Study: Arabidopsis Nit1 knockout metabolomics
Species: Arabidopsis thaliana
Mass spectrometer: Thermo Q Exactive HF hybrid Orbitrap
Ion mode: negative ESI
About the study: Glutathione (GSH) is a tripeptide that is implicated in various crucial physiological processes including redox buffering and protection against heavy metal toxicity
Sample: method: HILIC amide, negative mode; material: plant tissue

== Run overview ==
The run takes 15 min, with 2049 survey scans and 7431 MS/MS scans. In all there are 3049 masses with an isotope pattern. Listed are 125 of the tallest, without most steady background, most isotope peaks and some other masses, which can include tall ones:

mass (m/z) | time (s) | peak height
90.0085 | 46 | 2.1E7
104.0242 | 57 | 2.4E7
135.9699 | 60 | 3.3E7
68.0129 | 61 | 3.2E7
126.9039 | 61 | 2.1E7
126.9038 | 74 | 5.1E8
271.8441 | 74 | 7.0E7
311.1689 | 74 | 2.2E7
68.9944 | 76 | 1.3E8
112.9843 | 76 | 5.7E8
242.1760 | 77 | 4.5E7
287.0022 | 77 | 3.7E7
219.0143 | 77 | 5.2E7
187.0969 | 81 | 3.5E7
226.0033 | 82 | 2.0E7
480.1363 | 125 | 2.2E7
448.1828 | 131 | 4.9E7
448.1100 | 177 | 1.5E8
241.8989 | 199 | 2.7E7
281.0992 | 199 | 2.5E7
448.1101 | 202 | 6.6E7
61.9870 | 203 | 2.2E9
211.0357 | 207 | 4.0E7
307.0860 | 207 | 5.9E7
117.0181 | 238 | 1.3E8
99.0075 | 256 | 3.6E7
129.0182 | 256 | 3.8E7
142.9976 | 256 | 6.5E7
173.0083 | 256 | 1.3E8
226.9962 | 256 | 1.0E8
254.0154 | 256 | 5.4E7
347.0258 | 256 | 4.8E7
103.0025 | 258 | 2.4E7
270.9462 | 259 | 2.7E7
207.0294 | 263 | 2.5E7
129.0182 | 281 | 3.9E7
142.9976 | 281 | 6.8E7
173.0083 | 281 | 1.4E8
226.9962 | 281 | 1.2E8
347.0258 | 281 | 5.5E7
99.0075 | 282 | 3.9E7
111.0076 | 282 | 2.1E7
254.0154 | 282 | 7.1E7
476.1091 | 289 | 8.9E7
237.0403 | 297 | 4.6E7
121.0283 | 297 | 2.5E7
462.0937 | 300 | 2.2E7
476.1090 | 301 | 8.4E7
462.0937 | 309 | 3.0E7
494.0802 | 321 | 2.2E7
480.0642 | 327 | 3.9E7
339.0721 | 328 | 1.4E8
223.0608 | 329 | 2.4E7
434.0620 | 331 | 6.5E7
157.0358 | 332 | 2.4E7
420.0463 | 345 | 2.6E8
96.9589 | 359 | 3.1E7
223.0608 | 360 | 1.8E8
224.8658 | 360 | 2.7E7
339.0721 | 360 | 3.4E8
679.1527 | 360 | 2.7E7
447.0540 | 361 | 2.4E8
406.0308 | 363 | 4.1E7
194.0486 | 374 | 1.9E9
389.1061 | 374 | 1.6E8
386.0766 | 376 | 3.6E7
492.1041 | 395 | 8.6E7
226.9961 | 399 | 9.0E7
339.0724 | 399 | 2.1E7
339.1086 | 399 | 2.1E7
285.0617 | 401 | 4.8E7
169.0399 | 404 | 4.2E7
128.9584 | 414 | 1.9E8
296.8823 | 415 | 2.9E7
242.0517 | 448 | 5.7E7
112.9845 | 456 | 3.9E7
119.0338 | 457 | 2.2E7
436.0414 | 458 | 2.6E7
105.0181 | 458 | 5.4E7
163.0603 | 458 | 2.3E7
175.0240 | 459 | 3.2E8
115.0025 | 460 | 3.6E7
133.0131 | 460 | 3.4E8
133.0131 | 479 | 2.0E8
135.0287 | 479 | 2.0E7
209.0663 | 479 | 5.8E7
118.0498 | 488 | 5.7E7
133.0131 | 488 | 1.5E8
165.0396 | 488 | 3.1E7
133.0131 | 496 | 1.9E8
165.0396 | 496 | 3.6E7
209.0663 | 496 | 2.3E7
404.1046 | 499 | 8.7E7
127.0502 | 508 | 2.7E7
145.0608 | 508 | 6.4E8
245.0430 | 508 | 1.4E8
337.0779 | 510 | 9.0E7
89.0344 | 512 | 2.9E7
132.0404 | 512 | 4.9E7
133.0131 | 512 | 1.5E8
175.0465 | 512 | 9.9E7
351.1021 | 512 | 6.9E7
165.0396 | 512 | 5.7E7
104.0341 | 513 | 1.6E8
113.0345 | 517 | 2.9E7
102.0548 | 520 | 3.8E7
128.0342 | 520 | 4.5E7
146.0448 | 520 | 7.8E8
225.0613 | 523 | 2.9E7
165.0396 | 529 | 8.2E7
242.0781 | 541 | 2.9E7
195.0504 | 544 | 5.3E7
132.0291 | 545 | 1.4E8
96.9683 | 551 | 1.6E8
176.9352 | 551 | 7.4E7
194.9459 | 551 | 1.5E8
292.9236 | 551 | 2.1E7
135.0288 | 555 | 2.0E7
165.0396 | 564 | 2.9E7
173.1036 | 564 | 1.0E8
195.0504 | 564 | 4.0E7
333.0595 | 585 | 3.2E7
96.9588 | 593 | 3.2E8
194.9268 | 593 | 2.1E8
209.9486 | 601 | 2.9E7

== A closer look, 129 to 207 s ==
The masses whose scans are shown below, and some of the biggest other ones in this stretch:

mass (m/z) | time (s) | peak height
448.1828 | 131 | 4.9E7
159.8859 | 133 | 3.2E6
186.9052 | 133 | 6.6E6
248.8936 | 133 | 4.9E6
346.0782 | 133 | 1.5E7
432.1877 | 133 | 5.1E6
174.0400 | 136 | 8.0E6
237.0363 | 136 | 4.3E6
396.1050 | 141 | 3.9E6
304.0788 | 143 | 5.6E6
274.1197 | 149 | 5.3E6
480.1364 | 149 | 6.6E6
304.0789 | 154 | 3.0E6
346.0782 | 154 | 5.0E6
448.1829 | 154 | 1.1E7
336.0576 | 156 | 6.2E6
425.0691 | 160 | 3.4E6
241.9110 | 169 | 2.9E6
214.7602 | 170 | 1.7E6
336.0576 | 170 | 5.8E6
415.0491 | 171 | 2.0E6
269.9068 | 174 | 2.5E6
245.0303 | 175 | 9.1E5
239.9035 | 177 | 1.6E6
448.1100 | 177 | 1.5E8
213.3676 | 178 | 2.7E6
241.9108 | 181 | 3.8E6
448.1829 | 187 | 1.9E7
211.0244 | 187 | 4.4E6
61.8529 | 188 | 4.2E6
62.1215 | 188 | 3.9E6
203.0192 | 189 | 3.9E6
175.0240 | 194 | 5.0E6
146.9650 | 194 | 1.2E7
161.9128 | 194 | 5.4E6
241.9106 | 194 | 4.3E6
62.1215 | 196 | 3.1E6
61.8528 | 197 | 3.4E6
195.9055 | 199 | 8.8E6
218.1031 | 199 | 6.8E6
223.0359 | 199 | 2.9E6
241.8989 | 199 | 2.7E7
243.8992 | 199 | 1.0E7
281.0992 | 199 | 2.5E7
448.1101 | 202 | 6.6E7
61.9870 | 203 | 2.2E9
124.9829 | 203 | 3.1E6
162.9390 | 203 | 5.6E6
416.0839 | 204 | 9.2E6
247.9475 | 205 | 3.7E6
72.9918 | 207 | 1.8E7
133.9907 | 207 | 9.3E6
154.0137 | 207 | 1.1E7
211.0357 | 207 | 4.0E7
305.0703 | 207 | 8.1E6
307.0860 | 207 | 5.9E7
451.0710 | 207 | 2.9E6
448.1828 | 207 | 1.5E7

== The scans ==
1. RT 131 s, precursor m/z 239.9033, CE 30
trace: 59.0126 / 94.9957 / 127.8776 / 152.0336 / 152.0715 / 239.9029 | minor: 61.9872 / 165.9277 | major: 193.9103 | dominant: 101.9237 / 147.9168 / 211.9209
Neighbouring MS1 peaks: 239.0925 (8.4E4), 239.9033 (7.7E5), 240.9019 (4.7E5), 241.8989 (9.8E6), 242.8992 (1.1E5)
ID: Likely inorganic or metal-containing ion.

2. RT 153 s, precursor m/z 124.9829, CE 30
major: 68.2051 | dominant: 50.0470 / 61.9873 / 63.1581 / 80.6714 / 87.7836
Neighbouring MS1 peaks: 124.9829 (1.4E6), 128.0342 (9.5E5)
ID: Likely inorganic or metal-containing ion. This scan alone may not settle the call.

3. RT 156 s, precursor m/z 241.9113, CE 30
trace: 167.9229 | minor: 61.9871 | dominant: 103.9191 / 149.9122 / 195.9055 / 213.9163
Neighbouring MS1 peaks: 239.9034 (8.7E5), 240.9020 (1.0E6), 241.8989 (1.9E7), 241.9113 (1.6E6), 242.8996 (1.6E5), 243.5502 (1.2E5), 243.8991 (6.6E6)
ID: Likely inorganic or metal-containing ion. The spectrum may be mixed.

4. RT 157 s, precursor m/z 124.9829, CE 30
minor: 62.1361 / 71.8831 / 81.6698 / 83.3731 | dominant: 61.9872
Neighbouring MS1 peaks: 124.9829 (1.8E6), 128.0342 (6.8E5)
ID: Likely inorganic or metal-containing ion. This scan alone may not settle the call.

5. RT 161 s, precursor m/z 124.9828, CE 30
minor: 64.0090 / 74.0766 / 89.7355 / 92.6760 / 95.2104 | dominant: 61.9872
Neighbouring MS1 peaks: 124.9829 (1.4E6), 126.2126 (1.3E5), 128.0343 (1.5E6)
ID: Likely inorganic or metal-containing ion. This scan alone may not settle the call.

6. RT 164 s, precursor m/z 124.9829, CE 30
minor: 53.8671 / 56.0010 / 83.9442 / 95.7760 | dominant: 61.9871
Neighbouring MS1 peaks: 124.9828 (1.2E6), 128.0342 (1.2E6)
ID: Likely inorganic or metal-containing ion.

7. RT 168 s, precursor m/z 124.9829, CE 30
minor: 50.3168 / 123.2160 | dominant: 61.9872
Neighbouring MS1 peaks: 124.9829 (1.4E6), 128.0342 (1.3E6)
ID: Likely inorganic or metal-containing ion. This scan alone may not settle the call.

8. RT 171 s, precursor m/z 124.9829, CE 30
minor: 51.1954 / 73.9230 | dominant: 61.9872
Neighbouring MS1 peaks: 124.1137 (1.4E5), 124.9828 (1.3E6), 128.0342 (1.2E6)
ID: Likely inorganic or metal-containing ion. This scan alone may not settle the call.

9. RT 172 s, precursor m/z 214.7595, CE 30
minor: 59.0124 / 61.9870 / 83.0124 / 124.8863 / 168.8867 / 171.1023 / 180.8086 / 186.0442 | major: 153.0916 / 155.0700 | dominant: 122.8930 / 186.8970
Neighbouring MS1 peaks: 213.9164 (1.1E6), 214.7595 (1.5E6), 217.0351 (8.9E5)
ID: Likely inorganic or metal-containing ion.

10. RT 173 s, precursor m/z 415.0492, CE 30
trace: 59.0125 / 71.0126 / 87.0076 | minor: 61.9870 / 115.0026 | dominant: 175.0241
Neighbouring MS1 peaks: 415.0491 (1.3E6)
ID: Fragments with one fitting formula: 115.0026 C4H3O4-. Candidate ion formulas, none certain: C11H15N2O15-, score 0.09. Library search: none.

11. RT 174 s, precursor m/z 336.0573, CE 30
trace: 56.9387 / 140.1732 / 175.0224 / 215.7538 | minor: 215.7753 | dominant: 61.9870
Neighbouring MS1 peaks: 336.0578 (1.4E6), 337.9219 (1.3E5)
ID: Likely inorganic or metal-containing ion.

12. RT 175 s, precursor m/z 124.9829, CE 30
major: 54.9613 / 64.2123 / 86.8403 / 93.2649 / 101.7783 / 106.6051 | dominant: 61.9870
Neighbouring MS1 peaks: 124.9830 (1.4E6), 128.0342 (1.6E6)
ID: Likely inorganic or metal-containing ion. This scan alone may not settle the call.

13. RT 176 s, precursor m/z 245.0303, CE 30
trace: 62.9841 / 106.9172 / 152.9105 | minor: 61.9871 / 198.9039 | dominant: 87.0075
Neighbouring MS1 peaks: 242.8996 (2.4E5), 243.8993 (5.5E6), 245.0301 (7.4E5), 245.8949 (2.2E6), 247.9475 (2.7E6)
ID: Best ion formula, uncertain: C9H9O8-.
Peak assignments:
- 87.0075: C3H3O3- (C6H6O5 lost)

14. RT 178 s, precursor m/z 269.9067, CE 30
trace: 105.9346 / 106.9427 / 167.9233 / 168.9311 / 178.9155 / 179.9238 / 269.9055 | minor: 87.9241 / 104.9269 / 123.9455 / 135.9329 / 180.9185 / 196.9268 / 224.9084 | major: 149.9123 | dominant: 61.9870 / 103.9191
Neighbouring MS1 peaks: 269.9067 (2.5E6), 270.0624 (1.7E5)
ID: Likely inorganic or metal-containing ion.

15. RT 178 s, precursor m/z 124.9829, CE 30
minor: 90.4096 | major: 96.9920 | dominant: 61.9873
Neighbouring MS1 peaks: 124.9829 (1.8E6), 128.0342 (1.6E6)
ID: Likely inorganic or metal-containing ion. This scan alone may not settle the call.

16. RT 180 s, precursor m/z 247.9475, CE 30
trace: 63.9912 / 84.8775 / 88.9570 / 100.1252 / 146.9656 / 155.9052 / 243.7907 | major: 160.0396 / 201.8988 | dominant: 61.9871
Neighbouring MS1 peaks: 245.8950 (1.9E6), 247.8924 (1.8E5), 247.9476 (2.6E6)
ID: Likely inorganic or metal-containing ion.

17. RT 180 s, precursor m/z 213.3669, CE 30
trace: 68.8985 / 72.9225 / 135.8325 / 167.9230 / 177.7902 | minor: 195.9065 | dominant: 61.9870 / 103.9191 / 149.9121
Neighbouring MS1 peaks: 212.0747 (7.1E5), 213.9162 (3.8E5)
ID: Likely inorganic or metal-containing ion.

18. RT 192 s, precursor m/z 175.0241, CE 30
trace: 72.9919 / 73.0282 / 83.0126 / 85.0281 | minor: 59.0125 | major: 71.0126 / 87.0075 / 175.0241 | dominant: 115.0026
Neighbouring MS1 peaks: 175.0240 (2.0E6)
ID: [M-H]-, C6H8O6, O=C1OC(C(O)CO)C(O)=C1O, Ascorbic acid [level 2] The isomer OCC(O)c1oc(O)c(O)c1O fits about as well.
Peak assignments:
- 59.0125: C2H3O2- (C4H4O4 lost)
- 71.0126: C3H3O2- (C3H4O4 lost)
- 72.9919: C2HO3- (C4H6O3 lost)
- 73.0282: C3H5O2- (C3H2O4 lost)
- 83.0126: C4H3O2- (C2H4O4 lost)
- 85.0281: C4H5O2- (C2H2O4 lost)
- 87.0075: C3H3O3- (C3H4O3 lost)
- 115.0026: C4H3O4- (C2H4O2 lost)
- 175.0241: C6H7O6- (precursor)

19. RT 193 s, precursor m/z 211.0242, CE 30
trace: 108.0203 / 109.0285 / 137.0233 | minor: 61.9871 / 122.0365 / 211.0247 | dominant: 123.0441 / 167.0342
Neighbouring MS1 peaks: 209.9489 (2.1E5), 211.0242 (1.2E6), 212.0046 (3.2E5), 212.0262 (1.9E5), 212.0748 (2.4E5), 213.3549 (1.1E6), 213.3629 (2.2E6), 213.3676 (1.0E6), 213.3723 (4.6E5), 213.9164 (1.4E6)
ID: Ion C9H7O6-, likely [M-H]- of C9H8O6; structure open.
Peak assignments:
- 109.0285: C6H5O2- (C3H2O4 lost)
- 123.0441: C7H7O2- (C2O4 lost)
- 137.0233: C7H5O3- (C2H2O3 lost)
- 167.0342: C8H7O4- (CO2 lost)
- 211.0247: C9H7O6- (precursor)
Possible structures for C9H8O6 [M-H]- (probability):
- 35% 4-(carboxymethyl)-2,5-dihydroxybenzoic acid, O=C(O)Cc1cc(O)c(C(=O)O)cc1O
- 6% O=C(O)C(C(=O)O)c1ccc(O)c(O)c1 (in silico)
- 5% 2-(carboxymethyl)-4,5-dihydroxybenzoic acid, O=C(O)Cc1cc(O)c(O)cc1C(=O)O
- 54% none of these

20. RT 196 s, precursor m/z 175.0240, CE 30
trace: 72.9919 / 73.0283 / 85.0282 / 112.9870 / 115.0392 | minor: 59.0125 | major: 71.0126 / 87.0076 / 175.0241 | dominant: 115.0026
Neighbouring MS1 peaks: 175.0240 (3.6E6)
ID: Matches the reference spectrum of Ascorbic acid. Formula C6H8O6, ion [M-H]-, structure OC(CO)C1OC(=O)C(O)=C1O. The isomer OCC(O)c1oc(O)c(O)c1O fits about as well.
Peak assignments:
- 59.0125: C2H3O2- (C4H4O4 lost)
- 71.0126: C3H3O2- (C3H4O4 lost)
- 72.9919: C2HO3- (C4H6O3 lost)
- 73.0283: C3H5O2- (C3H2O4 lost)
- 85.0282: C4H5O2- (C2H2O4 lost)
- 87.0076: C3H3O3- (C3H4O3 lost)
- 112.9870: C4HO4- (C2H6O2 lost)
- 115.0026: C4H3O4- (C2H4O2 lost)
- 175.0241: C6H7O6- (precursor)

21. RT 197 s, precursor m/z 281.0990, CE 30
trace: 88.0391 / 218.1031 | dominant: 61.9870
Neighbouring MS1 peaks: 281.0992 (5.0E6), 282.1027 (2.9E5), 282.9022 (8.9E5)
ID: Ion formula C9H17N2O8-; adduct and structure open.

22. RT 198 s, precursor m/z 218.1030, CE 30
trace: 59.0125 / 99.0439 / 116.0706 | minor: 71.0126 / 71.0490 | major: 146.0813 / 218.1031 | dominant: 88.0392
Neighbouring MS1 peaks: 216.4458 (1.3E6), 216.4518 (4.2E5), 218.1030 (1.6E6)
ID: pantothenic acid, C9H17NO5, [M-H]-, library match (level 2). SMILES CC(C)(CO)C(O)C(=O)NCCC(=O)O Regioisomers cannot be ruled out by MS2.
Peak assignments:
- 59.0125: C2H3O2- acetate or sugar cross-ring ion
- 71.0126: C3H3O2- (C6H13NO3 lost)
- 71.0490: C4H7O- (piece *C(C)(C)CO)
- 88.0392: C3H6NO2- (C6H10O3 lost)
- 99.0439: C5H7O2- (C4H9NO3 lost)
- 116.0706: C5H10NO2- (C4H6O3 lost)
- 146.0813: C6H12NO3- (piece *NC(=O)C(O)C(C)(C)CO)
- 218.1031: C9H16NO5- (precursor)

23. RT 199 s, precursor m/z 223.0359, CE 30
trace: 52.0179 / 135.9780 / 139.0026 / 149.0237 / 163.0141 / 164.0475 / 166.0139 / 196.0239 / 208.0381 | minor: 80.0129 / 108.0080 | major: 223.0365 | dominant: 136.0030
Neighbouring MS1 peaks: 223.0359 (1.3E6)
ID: Best ion formula, uncertain: C9H7N2O5-.
Peak assignments:
- 80.0129: C4H2NO- (C5H5NO4 lost)
- 223.0365: C9H7N2O5- (precursor)

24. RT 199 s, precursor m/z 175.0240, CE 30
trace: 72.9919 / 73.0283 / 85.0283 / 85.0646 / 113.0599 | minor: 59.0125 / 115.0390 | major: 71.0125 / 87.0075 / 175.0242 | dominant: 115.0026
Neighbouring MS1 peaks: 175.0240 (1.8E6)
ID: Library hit: Ascorbic acid; C6H8O6; [M-H]-; O1C(=O)C(O)=C(O)C1C(O)CO. Ambiguous: OCC(O)c1oc(O)c(O)c1O fits too.
Peak assignments:
- 59.0125: C2H3O2- (C4H4O4 lost)
- 71.0125: C3H3O2- (C3H4O4 lost)
- 72.9919: C2HO3- (C4H6O3 lost)
- 73.0283: C3H5O2- (C3H2O4 lost)
- 85.0283: C4H5O2- (C2H2O4 lost)
- 87.0075: C3H3O3- (C3H4O3 lost)
- 115.0026: C4H3O4- (C2H4O2 lost)
- 175.0242: C6H7O6- (precursor)

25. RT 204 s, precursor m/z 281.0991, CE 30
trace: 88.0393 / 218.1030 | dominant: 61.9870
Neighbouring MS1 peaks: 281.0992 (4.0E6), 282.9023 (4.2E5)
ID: Elutes with scan 22, and the two masses fit one molecule, C9H17NO5, as [M-H]- there and [M+NO3]- here. That would make the ion C9H17N2O8-.

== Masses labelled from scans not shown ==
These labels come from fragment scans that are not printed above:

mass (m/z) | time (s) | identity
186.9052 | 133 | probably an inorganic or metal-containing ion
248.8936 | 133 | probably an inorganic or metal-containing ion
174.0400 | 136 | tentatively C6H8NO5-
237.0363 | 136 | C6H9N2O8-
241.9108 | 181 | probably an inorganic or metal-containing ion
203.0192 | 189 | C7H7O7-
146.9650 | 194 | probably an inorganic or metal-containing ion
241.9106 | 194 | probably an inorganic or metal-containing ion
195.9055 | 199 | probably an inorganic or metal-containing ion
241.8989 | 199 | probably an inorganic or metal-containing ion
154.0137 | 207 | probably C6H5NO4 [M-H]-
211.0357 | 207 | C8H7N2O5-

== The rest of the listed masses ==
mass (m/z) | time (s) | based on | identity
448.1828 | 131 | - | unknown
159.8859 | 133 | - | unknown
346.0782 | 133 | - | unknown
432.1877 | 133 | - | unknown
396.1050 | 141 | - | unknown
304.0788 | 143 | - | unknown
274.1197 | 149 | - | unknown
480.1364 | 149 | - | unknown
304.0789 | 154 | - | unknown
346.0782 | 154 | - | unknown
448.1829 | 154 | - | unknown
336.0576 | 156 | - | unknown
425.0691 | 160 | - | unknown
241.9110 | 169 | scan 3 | probably an inorganic or metal-containing ion
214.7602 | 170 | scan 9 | probably an inorganic or metal-containing ion
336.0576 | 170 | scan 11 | probably an inorganic or metal-containing ion
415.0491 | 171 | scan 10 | unknown
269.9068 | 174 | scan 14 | probably an inorganic or metal-containing ion
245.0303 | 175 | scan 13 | tentatively C9H9O8-
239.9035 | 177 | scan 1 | probably an inorganic or metal-containing ion
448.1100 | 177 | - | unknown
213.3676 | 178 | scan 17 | probably an inorganic or metal-containing ion
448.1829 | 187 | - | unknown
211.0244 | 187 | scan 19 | probably C9H8O6 [M-H]-
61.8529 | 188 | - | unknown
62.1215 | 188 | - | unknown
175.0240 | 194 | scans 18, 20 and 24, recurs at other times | putatively Ascorbic acid or an isomer, C6H8O6 [M-H]- (perhaps background, or a peak's tail)
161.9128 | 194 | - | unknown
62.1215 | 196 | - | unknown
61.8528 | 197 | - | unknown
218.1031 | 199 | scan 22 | putatively pantothenic acid, C9H17NO5 [M-H]-
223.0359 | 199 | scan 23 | tentatively C9H7N2O5-
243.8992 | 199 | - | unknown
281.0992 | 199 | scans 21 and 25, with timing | probably [M+NO3]- of the molecule that gives 218.1031 (putatively pantothenic acid)
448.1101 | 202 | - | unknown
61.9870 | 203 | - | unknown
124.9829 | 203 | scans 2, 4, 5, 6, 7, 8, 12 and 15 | probably an inorganic or metal-containing ion
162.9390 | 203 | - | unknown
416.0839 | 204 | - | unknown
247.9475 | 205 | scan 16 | probably an inorganic or metal-containing ion
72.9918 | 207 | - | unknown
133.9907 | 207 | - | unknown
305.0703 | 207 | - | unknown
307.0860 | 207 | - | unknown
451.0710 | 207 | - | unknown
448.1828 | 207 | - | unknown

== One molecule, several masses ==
- At 199 s, 2 masses probably come from one molecule, putatively pantothenic acid (C9H17NO5): 218.1031 [M-H]- and 281.0992 [M+NO3]-.